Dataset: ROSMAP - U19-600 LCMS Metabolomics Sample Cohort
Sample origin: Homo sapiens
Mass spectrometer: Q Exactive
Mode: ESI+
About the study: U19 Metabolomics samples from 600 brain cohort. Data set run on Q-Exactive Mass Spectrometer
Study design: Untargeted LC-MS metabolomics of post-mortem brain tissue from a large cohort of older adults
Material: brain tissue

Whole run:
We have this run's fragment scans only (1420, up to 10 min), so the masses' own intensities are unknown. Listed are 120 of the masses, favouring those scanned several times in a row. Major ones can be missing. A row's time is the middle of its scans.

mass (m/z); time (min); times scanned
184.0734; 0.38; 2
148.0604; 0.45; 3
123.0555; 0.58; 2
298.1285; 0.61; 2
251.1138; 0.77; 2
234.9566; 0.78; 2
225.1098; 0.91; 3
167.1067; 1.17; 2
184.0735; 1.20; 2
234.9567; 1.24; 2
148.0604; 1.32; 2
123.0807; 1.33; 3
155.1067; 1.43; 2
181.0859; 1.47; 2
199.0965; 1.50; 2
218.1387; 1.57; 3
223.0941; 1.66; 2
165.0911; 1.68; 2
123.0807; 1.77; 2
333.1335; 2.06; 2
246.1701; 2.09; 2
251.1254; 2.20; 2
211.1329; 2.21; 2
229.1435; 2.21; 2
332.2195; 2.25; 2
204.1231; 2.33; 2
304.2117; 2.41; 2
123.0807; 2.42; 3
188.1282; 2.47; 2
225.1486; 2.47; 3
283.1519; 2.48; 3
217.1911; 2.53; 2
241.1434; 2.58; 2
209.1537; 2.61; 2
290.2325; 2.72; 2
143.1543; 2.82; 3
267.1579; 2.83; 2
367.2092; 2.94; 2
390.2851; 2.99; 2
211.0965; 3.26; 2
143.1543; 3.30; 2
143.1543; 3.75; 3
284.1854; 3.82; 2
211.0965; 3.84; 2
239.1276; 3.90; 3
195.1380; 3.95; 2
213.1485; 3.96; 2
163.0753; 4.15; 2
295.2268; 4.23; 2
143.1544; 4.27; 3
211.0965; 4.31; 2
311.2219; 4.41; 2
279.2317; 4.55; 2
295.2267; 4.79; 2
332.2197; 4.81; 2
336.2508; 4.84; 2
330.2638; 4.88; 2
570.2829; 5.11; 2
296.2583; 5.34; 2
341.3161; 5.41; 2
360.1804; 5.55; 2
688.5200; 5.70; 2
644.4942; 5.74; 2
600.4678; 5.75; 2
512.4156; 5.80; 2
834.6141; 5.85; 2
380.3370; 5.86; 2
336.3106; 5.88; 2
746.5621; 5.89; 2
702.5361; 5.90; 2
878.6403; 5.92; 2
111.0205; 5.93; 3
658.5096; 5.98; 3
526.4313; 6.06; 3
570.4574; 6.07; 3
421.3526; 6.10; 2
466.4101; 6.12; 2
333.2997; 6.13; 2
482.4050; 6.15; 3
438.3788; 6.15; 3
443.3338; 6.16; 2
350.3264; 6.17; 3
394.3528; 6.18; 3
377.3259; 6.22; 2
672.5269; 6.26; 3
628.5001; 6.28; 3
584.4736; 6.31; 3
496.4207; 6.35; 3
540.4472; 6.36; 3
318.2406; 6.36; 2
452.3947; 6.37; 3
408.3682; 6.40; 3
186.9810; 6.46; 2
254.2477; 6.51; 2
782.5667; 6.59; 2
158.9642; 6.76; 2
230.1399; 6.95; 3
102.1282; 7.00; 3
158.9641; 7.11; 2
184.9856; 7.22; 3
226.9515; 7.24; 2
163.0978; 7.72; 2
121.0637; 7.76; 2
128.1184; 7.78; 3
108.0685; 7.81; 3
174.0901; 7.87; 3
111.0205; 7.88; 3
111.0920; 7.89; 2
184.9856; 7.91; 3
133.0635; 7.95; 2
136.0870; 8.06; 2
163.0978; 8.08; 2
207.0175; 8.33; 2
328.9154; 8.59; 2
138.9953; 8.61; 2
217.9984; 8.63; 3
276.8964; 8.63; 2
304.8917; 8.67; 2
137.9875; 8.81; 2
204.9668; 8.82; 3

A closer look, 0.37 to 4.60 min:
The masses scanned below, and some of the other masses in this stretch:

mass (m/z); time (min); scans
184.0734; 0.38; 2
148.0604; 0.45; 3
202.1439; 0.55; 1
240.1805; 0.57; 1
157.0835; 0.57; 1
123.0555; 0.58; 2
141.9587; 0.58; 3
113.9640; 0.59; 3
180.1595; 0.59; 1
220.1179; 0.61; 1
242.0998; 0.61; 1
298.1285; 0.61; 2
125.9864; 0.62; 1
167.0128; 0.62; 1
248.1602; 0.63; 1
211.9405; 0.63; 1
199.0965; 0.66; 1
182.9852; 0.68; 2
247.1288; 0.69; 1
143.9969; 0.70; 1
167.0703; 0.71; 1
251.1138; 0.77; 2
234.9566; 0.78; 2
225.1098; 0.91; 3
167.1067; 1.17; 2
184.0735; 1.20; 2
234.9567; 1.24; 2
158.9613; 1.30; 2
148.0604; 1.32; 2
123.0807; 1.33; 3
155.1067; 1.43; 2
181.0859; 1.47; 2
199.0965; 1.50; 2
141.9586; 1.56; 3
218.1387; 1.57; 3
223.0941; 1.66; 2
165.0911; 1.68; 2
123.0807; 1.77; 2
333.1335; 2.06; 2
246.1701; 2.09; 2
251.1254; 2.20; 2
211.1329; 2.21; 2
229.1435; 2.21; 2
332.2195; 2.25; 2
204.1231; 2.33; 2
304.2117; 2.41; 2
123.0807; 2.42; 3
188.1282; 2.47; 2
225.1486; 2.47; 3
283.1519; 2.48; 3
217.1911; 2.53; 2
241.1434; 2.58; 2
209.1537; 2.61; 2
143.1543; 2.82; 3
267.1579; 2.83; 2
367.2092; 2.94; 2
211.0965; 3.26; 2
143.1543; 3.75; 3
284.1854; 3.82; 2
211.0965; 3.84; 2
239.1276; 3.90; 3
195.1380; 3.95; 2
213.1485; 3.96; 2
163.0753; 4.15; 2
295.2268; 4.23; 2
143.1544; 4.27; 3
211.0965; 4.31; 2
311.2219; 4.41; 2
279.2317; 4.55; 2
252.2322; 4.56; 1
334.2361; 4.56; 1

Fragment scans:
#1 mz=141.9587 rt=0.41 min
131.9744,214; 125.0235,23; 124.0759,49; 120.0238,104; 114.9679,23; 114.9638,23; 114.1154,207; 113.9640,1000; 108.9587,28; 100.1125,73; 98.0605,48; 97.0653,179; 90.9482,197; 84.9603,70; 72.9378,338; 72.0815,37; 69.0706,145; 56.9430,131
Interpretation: Reads as inorganic or metal-containing ion.

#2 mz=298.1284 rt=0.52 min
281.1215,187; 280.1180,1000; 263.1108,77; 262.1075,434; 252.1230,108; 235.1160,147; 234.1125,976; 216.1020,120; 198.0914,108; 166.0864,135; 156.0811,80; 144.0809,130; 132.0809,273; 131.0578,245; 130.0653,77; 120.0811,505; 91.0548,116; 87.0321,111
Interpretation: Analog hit: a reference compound | O=CC(NC(Cc1ccccc1)C(=O)O)C(O)C(O)C(O)CO | [M+H]+ | delta -30.0106 | -CH2O. 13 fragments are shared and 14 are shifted. Formula C14H19NO6, [M+H]+. The scaffold is a hypothesis.
Peaks:
m/z 91.0548 C7H7+
m/z 120.0811 C8H10N+
m/z 130.0653 C9H8N+
m/z 132.0809 C9H10N+
m/z 144.0809 C10H10N+
m/z 156.0811 C11H10N+
m/z 166.0864 C9H12NO2+
m/z 198.0914 C13H12NO+
m/z 216.1020 C13H14NO2+
m/z 234.1125 C13H16NO3+ loss of CH2O2 + H2O
m/z 252.1230 C13H18NO4+ loss of CH2O2
m/z 262.1075 C14H16NO4+ loss of 2 H2O
m/z 280.1180 C14H18NO5+ loss of H2O

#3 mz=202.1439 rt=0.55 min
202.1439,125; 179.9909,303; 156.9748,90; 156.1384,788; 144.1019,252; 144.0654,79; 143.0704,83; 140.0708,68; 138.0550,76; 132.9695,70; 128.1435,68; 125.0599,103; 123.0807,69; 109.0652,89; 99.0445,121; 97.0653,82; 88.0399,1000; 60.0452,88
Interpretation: C10H20NO3+; most likely C10H19NO3 as [M+H]+. No structure assigned. Class: Carboxylic acids and derivatives.
Peaks:
m/z 60.0452 C2H6NO+
m/z 88.0399 C3H6NO2+
m/z 97.0653 C6H9O+
m/z 99.0445 C5H7O2+
m/z 109.0652 C7H9O+
m/z 123.0807 C8H11O+
m/z 125.0599 C7H9O2+
m/z 128.1435 C8H18N+ loss of C2H2O3
m/z 140.0708 C7H10NO2+
m/z 143.0704 C7H11O3+ loss of C3H9N
m/z 144.0654 C6H10NO3+ loss of C4H10
m/z 144.1019 C7H14NO2+ loss of C3H6O
m/z 156.1384 C9H18NO+ loss of CH2O2
m/z 202.1439 precursor

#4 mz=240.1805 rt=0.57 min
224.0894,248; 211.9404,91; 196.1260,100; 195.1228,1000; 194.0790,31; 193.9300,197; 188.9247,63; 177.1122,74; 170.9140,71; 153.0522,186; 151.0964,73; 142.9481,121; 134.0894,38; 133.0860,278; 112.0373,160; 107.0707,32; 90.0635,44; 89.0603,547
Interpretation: [M+NH4]+ of C10H22O5; best candidate, uncertain: 3,6,9,12-Tetraoxatetradecan-1-ol, CCOCCOCCOCCOCCO. Class: Organooxygen compounds.
Peaks:
m/z 89.0603 C4H9O2+
m/z 151.0964 C6H15O4+ loss of C4H11NO
m/z 177.1122 C8H17O4+
m/z 195.1228 C8H19O5+ loss of C2H7N
Chance of each structure for C10H22O5 [M+NH4]+:
3,6,9,12-Tetraoxatetradecan-1-ol, CCOCCOCCOCCOCCO: 0.60
other: 0.40

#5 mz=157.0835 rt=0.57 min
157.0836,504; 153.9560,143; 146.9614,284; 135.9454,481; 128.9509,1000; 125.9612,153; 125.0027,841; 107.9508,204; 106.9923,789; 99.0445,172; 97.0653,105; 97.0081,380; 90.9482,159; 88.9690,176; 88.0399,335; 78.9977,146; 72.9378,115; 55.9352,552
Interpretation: Tentative composition C6H14NaO3+. This ion alone may not settle the call. Some main peaks are unassigned, so the spectrum may be mixed.

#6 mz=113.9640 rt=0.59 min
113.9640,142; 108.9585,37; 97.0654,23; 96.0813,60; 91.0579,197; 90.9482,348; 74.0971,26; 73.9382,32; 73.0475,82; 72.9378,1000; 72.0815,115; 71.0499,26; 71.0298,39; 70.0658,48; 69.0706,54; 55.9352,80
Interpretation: Probably not a sample metabolite as such: iron adduct ion, FeC2H4NO+.

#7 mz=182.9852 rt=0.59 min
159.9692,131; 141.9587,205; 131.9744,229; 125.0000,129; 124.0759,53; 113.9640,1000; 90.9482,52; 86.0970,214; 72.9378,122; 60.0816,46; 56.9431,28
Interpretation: Reads as inorganic or metal-containing ion.

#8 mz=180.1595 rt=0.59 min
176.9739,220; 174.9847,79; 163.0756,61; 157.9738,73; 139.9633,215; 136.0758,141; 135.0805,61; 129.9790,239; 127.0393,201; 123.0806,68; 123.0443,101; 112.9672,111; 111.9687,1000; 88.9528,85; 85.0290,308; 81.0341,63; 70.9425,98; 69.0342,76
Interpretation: Reads as inorganic or metal-containing ion. A better scan would help confirm this.

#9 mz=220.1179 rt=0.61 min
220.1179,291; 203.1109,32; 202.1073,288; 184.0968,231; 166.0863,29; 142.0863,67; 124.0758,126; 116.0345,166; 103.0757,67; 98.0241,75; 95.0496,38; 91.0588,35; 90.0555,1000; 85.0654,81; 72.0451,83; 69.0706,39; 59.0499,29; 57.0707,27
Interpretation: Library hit: pantothenic acid; C9H17NO5; [M+H]+; CC(C)(CO)C(O)C(=O)NCCC(=O)O. Class: Organic oxygen compounds > Organooxygen compounds.
Peaks:
m/z 57.0707 C4H9+
m/z 59.0499 C3H7O+
m/z 69.0706 C5H9+
m/z 72.0451 C3H6NO+
m/z 85.0654 C5H9O+
m/z 90.0555 C3H8NO2+
m/z 95.0496 C6H7O+
m/z 98.0241 C4H4NO2+
m/z 103.0757 C5H11O2+ (*C(O)C(C)(C)CO)
m/z 116.0345 C4H6NO3+ (*C(=O)NCCC(=O)O)
m/z 124.0758 C7H10NO+
m/z 142.0863 C7H12NO2+ loss of C2H6O3
m/z 166.0863 C9H12NO2+ loss of 3 H2O
m/z 184.0968 C9H14NO3+ loss of 2 H2O
m/z 202.1073 C9H16NO4+ loss of H2O
m/z 220.1179 precursor

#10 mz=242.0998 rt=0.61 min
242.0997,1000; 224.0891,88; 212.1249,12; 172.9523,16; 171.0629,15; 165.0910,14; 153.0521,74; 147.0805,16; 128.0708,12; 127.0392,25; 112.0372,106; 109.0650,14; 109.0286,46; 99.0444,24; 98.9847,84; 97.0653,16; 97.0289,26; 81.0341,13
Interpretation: Comes out with scan 9, and the two masses fit one molecule, C9H17NO5, as [M+H]+ there and [M+Na]+ here. Likely pantothenic acid, CC(C)(CO)C(O)C(=O)NCCC(=O)O (C9H17NO5, [M+Na]+).
Peaks:
m/z 81.0341 C5H5O+
m/z 97.0289 C5H5O2+
m/z 97.0653 C6H9O+
m/z 99.0444 C5H7O2+
m/z 109.0286 C6H5O2+
m/z 109.0650 C7H9O+
m/z 112.0372 C3H7NNaO2+
m/z 127.0392 C6H7O3+
m/z 128.0708 C6H10NO2+
m/z 153.0521 C6H10NaO3+ loss of C3H7NO2
m/z 171.0629 C6H12NaO4+ loss of C3H5NO
m/z 224.0891 C9H15NNaO4+ loss of H2O
m/z 242.0997 precursor
Chance of each structure for C9H17NO5 [M+Na]+:
pantothenic acid, CC(C)(CO)C(O)C(=O)NCCC(=O)O: 0.77
other: 0.23

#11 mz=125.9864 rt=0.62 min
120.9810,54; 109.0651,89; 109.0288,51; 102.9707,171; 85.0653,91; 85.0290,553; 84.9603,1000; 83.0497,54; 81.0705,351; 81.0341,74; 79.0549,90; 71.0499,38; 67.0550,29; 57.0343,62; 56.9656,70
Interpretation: Probably not a sample metabolite as such: calcium adduct ion, CaC3H4NO2+.

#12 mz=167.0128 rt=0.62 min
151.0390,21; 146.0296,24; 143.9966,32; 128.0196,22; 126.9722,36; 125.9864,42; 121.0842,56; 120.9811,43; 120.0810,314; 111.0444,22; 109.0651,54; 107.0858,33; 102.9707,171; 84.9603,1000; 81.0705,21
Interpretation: Probably not a sample metabolite as such: calcium adduct ion, CaC5H7N2O2+.

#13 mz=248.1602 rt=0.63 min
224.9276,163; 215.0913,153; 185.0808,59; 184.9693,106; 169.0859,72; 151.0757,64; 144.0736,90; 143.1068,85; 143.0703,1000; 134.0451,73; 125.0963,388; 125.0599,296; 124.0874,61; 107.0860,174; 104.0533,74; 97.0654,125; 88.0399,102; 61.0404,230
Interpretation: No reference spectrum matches. Ranked ion formulas (unconfirmed): C10H22N3O4+, score 0.31. By mass alone: 143.1068 C8H15O2+, 143.0703 C7H11O3+, 97.0654 C6H9O+, 88.0399 C3H6NO2+.

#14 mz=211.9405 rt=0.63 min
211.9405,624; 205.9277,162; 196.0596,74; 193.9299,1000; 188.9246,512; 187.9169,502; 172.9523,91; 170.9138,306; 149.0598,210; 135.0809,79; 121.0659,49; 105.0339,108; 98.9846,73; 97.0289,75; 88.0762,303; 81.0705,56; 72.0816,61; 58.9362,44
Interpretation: Reads as inorganic or metal-containing ion.

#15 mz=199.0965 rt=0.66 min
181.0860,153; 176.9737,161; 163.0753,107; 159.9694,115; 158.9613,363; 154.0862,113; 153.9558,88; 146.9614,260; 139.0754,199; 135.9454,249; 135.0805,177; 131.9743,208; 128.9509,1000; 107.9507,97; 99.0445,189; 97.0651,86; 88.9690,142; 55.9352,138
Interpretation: The ion is C10H15O4+. A better scan would help confirm this. Some main peaks are unassigned, so the spectrum may be mixed.

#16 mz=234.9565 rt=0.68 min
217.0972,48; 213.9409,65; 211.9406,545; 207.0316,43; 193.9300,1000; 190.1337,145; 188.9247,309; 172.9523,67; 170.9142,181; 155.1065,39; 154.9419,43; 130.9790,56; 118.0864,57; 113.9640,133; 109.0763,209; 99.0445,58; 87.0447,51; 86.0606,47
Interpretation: Reads as inorganic or metal-containing ion.

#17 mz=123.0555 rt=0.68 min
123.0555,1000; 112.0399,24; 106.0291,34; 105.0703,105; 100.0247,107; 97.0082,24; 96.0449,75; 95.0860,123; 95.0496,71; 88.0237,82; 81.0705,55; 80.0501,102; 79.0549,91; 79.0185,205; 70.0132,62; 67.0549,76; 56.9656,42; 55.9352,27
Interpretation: Likely Nicotinamide, NC(=O)c1cccnc1 (C6H6N2O, [M+H]+).

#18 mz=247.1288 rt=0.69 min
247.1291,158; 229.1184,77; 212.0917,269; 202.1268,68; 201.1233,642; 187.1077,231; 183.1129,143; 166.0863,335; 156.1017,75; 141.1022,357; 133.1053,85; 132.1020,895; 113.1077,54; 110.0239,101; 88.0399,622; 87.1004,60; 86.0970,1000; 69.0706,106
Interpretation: C10H19N2O5+; most likely C10H18N2O5 as [M+H]+. No structure assigned. Class: Carboxylic acids and derivatives.
Peaks:
m/z 69.0706 C5H9+
m/z 86.0970 C5H12N+
m/z 88.0399 C3H6NO2+
m/z 110.0239 C5H4NO2+
m/z 113.1077 C6H13N2+
m/z 132.1020 C6H14NO2+
m/z 141.1022 C7H13N2O+
m/z 156.1017 C8H14NO2+ loss of C2H5NO3
m/z 166.0863 C9H12NO2+
m/z 183.1129 C9H15N2O2+ loss of CH2O2 + H2O
m/z 187.1077 C8H15N2O3+ loss of C2H4O2
m/z 201.1233 C9H17N2O3+ loss of CH2O2
m/z 212.0917 C10H14NO4+ loss of H2O + NH3
m/z 229.1184 C10H17N2O4+ loss of H2O
m/z 247.1291 precursor

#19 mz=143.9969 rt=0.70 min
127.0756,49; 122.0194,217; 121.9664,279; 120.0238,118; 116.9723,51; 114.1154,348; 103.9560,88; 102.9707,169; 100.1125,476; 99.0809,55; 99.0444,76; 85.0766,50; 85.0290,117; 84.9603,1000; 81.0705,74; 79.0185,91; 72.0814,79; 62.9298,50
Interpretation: Reads as inorganic or metal-containing ion. A better scan would help confirm this.

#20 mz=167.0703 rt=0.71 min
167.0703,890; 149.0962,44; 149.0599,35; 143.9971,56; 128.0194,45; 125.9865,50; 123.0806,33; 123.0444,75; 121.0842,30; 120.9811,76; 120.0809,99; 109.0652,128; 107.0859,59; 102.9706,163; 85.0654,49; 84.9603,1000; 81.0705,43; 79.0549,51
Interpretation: C9H11O3+; most likely C9H10O3 as [M+H]+. No structure assigned.

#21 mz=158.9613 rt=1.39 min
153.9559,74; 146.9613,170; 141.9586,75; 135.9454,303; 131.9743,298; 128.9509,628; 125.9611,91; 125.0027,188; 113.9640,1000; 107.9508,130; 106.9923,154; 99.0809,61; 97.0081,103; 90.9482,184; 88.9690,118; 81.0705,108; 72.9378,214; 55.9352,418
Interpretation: Reads as salt cluster ion.

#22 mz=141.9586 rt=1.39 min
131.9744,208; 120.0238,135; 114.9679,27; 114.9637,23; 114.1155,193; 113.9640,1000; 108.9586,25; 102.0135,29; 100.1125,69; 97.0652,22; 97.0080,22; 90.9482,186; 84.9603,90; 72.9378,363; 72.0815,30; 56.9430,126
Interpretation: Reads as inorganic or metal-containing ion.

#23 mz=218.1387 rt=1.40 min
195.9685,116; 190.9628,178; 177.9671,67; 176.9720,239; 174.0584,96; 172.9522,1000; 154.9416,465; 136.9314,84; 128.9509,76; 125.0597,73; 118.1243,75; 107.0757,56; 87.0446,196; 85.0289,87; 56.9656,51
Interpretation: Tentative composition C10H20NO4+. Some main peaks are unassigned, so the spectrum may be mixed.

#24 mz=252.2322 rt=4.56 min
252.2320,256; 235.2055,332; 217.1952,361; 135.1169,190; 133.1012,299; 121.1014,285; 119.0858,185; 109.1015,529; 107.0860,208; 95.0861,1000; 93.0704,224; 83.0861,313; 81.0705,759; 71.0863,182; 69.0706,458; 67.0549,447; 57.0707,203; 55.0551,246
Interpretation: Tentatively the lipid FA 16:2 amide (C16H29NO, [M+H]+).
Peaks:
m/z 55.0551 C4H7+
m/z 57.0707 C4H9+
m/z 67.0549 C5H7+
m/z 69.0706 C5H9+
m/z 71.0863 C5H11+
m/z 81.0705 C6H9+
m/z 83.0861 C6H11+
m/z 93.0704 C7H9+
m/z 95.0861 C7H11+
m/z 107.0860 C8H11+
m/z 109.1015 C8H13+
m/z 119.0858 C9H11+
m/z 121.1014 C9H13+
m/z 133.1012 C10H13+
m/z 135.1169 C10H15+
m/z 217.1952 C16H25+ loss of H2O + NH3
m/z 235.2055 C16H27O+ loss of NH3
m/z 252.2320 precursor

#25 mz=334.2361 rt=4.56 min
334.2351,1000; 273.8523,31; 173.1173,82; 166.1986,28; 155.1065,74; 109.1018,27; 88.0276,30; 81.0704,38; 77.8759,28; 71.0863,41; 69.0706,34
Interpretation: Tentative composition C18H33NNaO3+. This ion alone may not settle the call.
Peaks:
m/z 69.0706 C5H9+
m/z 71.0863 C5H11+
m/z 81.0704 C6H9+
m/z 109.1018 C8H13+
m/z 155.1065 C9H15O2+
m/z 173.1173 C9H17O3+
m/z 334.2351 precursor

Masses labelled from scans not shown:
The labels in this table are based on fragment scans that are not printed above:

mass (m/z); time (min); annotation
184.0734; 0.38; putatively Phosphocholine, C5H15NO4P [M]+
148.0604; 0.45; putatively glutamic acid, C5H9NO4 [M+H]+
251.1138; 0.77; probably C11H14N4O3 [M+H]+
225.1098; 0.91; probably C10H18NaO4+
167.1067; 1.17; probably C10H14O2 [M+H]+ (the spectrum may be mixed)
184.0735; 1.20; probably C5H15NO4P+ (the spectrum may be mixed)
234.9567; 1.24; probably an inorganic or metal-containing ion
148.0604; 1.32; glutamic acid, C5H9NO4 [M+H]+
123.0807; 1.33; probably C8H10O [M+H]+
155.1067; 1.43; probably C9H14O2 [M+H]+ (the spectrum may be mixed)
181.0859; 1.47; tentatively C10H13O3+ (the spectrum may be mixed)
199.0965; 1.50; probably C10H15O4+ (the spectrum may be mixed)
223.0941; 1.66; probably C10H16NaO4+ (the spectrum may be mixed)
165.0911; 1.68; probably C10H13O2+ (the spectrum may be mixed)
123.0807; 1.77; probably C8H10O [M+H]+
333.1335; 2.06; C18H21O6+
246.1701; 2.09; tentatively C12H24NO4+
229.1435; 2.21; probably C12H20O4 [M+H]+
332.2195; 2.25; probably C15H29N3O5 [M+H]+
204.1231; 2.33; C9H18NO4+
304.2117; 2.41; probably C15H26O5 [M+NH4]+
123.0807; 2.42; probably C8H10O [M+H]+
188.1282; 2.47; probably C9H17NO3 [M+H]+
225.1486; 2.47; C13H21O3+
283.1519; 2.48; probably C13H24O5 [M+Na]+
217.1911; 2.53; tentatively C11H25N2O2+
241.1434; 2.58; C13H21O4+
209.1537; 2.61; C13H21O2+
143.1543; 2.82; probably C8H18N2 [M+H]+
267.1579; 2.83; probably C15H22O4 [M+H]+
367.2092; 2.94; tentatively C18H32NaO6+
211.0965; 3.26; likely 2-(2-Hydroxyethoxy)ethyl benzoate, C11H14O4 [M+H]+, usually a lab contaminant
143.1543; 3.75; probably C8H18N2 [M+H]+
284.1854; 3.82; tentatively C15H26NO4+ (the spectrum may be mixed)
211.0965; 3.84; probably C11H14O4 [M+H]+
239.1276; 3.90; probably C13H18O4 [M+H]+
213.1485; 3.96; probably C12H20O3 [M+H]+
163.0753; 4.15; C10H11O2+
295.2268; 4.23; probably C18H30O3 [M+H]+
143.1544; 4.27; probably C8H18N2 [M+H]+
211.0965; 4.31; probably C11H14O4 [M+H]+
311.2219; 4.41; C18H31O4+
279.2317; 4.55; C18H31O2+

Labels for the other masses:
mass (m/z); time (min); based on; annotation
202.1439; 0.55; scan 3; probably C10H19NO3 [M+H]+
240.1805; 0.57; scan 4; tentatively 3,6,9,12-Tetraoxatetradecan-1-ol, C10H22O5 [M+NH4]+, usually a lab contaminant
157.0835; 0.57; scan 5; tentatively C6H14NaO3+ (the spectrum may be mixed)
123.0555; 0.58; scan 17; likely Nicotinamide, C6H6N2O [M+H]+
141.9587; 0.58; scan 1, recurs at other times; probably an inorganic or metal-containing ion (perhaps background, or a peak's tail)
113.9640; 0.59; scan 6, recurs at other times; probably an iron adduct ion (perhaps background, or a peak's tail)
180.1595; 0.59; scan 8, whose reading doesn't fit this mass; not assigned
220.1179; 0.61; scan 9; putatively pantothenic acid, C9H17NO5 [M+H]+
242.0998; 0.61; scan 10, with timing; probably [M+Na]+ of the molecule that gives 220.1179 (putatively pantothenic acid)
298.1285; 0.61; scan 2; probably C14H19NO6 [M+H]+
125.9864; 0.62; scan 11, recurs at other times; probably a calcium adduct ion (perhaps background, or a peak's tail)
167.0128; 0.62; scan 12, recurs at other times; probably a calcium adduct ion (perhaps background, or a peak's tail)
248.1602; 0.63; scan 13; not assigned
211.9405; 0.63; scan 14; probably an inorganic or metal-containing ion
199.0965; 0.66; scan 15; probably C10H15O4+ (the spectrum may be mixed)
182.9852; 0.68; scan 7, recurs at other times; probably an inorganic or metal-containing ion (perhaps background, or a peak's tail)
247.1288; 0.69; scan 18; probably C10H18N2O5 [M+H]+
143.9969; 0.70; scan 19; probably an inorganic or metal-containing ion
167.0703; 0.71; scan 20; probably C9H10O3 [M+H]+
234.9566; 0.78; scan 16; probably an inorganic or metal-containing ion
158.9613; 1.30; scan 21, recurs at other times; probably a salt cluster ion (perhaps background, or a peak's tail)
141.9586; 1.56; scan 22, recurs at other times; probably an inorganic or metal-containing ion (perhaps background, or a peak's tail)
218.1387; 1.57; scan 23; tentatively C10H20NO4+ (the spectrum may be mixed)
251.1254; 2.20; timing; probably [M+Na]+ of the molecule that gives 229.1435 (C12H20O4)
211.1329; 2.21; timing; probably [M+H-H2O]+ of the molecule that gives 229.1435 (C12H20O4)
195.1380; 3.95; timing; probably [M+H-H2O]+ of the molecule that gives 213.1485 (C12H20O3)
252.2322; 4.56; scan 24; tentatively FA 16:2 amide, C16H29NO [M+H]+
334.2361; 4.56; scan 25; tentatively C18H33NNaO3+

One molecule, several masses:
- At 0.61 min, 2 masses probably come from one molecule, putatively pantothenic acid (C9H17NO5): 220.1179 [M+H]+ and 242.0998 [M+Na]+.
- At 2.21 min, 3 masses probably come from one molecule, C12H20O4: 229.1435 [M+H]+, 251.1254 [M+Na]+ and 211.1329 [M+H-H2O]+.
- At 3.96 min, 2 masses probably come from one molecule, C12H20O3: 213.1485 [M+H]+ and 195.1380 [M+H-H2O]+.